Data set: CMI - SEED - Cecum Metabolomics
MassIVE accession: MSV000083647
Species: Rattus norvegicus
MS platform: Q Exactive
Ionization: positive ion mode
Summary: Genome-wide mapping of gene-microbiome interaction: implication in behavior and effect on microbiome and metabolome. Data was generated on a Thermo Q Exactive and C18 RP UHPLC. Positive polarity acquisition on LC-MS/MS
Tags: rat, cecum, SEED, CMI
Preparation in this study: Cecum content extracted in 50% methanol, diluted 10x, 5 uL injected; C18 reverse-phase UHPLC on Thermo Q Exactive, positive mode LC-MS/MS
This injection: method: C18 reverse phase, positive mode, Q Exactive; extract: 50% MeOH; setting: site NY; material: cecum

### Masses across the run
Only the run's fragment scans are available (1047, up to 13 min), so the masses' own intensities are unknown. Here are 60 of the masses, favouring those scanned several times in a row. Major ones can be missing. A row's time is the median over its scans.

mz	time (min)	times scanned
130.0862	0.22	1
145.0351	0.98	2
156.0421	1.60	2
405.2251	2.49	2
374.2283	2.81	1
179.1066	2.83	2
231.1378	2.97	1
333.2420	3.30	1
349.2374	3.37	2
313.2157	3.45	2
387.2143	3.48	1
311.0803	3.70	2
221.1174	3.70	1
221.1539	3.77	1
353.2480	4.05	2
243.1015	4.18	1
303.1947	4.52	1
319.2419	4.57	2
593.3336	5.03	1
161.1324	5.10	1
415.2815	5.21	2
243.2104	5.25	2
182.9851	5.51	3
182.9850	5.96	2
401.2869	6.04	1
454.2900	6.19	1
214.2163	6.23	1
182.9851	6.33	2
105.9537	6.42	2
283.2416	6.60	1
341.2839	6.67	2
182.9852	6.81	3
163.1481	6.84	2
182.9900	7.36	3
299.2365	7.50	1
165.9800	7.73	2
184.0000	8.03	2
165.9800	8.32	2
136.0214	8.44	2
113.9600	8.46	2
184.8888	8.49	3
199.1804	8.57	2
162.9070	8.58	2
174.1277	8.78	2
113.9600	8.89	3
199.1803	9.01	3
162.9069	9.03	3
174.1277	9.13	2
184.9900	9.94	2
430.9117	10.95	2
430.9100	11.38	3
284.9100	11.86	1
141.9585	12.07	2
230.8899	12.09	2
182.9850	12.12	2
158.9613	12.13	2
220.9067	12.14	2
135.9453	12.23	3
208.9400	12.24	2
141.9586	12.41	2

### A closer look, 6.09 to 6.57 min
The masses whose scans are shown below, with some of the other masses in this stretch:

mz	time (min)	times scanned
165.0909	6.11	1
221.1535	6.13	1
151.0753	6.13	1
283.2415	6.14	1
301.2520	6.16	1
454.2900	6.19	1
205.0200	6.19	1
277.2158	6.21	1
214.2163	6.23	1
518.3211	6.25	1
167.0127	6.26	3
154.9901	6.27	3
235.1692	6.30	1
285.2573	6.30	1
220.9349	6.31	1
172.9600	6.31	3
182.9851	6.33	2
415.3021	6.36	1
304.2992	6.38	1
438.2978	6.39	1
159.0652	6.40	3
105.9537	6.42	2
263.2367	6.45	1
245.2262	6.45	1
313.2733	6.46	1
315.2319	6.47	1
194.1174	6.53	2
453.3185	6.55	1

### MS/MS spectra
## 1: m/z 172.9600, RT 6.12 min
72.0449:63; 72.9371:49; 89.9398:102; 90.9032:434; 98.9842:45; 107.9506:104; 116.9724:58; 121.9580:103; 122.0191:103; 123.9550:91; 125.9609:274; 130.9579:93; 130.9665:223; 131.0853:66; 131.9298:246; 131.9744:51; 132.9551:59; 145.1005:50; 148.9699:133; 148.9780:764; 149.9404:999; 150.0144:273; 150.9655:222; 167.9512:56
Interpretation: Likely inorganic or metal-containing ion. Estimated probability 0.80.

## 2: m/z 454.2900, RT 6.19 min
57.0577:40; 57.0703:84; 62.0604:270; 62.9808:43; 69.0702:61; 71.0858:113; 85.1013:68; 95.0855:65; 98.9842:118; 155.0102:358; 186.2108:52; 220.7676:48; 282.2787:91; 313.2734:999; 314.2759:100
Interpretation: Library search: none. No formula scored well. Low-mass fragments fit 95.0855 C7H11+, 85.1013 C6H13+, 71.0858 C5H11+, 69.0702 C5H9+, 62.0604 C2H8NO+, 57.0703 C4H9+.

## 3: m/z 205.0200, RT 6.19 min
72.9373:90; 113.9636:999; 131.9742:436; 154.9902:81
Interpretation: Likely inorganic or metal-containing ion. Estimated probability 0.80.

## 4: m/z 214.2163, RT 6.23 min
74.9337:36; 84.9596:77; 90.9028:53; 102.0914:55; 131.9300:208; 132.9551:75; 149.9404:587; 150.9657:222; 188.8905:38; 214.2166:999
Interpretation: Likely inorganic or metal-containing ion. Estimated probability 0.80.

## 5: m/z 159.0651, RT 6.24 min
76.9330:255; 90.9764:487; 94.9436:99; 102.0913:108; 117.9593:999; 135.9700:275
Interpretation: Likely inorganic or metal-containing ion. Estimated probability 0.80.

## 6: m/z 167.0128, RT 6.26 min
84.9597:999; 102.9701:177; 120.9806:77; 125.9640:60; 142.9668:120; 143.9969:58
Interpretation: Likely inorganic or metal-containing ion. Estimated probability 0.80.

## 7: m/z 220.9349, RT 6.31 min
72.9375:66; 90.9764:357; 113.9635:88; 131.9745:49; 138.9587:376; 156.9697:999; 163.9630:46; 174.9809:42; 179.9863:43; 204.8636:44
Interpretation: Likely inorganic or metal-containing ion. Estimated probability 0.80.

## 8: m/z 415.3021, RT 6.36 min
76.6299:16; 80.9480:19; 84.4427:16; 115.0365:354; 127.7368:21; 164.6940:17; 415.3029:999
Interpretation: Best ion formula, uncertain: C21H44NaO6+. A better scan would help confirm this. Estimated probability 0.77.
Fragment ions:
115.0365 = C3H8NaO3+
415.3029 = precursor

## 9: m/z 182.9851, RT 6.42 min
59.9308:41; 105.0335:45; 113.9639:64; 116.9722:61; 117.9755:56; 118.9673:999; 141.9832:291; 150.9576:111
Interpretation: Likely inorganic or metal-containing ion. Estimated probability 0.80.

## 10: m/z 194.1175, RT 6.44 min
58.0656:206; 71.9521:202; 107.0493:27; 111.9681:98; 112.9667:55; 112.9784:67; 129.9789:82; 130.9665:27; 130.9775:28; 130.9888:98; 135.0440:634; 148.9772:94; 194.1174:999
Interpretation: C11H16NO2+; most likely C11H16NO2 as [M]+. No structure assigned. Estimated probability 0.81.
Fragment ions:
58.0656 = C3H8N+
107.0493 = C7H7O+ loss of C4H9NO
135.0440 = C8H7O2+ loss of C3H9N
194.1174 = precursor
Candidates for C11H16NO2 [M]+, with the chance of each:
(4-carboxyphenyl)methyl-trimethylazanium, C[N+](C)(C)Cc1ccc(C(=O)O)cc1, p=0.48
(3-carboxyphenyl)methyl-trimethylazanium, C[N+](C)(C)Cc1cccc(C(=O)O)c1, p=0.03
not listed, p=0.49

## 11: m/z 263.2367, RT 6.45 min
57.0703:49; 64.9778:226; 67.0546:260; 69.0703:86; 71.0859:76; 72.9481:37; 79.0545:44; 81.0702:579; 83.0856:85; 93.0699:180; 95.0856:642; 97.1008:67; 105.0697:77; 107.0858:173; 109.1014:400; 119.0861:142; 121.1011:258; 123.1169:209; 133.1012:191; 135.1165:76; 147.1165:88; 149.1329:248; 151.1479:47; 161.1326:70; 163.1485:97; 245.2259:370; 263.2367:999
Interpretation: Ion formula C18H31O+; adduct and structure open. Estimated probability 1.00.
Fragment ions:
57.0703 = C4H9+
67.0546 = C5H7+
69.0703 = C5H9+
71.0859 = C5H11+
79.0545 = C6H7+
81.0702 = C6H9+
83.0856 = C6H11+
93.0699 = C7H9+
95.0856 = C7H11+
97.1008 = C7H13+
105.0697 = C8H9+
107.0858 = C8H11+
109.1014 = C8H13+
119.0861 = C9H11+
121.1011 = C9H13+
123.1169 = C9H15+
133.1012 = C10H13+
135.1165 = C10H15+
147.1165 = C11H15+
149.1329 = C11H17+
151.1479 = C11H19+
161.1326 = C12H17+
163.1485 = C12H19+
245.2259 = C18H29+ loss of H2O
263.2367 = precursor

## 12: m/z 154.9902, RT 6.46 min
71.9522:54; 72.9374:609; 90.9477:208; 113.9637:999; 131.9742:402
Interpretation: Likely inorganic or metal-containing ion. Estimated probability 0.80.

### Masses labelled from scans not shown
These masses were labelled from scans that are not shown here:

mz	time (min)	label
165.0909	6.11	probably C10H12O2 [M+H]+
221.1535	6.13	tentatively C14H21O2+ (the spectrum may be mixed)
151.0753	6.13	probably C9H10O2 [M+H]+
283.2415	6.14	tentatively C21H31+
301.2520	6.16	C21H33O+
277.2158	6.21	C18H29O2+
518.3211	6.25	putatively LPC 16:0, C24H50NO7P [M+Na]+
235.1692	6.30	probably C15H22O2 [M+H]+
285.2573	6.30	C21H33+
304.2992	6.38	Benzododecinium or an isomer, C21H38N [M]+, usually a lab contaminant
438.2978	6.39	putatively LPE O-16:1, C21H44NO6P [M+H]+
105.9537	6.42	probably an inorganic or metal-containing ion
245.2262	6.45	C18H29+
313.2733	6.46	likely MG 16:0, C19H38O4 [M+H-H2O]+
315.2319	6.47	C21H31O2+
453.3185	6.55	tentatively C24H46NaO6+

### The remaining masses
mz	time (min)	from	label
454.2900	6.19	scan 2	unlabelled
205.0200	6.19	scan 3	probably an inorganic or metal-containing ion
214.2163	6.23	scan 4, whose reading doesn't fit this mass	unlabelled
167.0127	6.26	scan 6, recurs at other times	probably an inorganic or metal-containing ion (perhaps background, or a peak's tail)
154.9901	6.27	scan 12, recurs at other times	probably an inorganic or metal-containing ion (perhaps background, or a peak's tail)
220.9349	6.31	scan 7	probably an inorganic or metal-containing ion
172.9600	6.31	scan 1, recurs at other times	probably an inorganic or metal-containing ion (perhaps background, or a peak's tail)
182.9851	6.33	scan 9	probably an inorganic or metal-containing ion
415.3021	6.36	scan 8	tentatively C21H44NaO6+
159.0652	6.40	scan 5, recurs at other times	probably an inorganic or metal-containing ion (perhaps background, or a peak's tail)
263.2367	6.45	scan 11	C18H31O+
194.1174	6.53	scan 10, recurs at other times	probably C11H16NO2 [M]+ (perhaps background, or a peak's tail)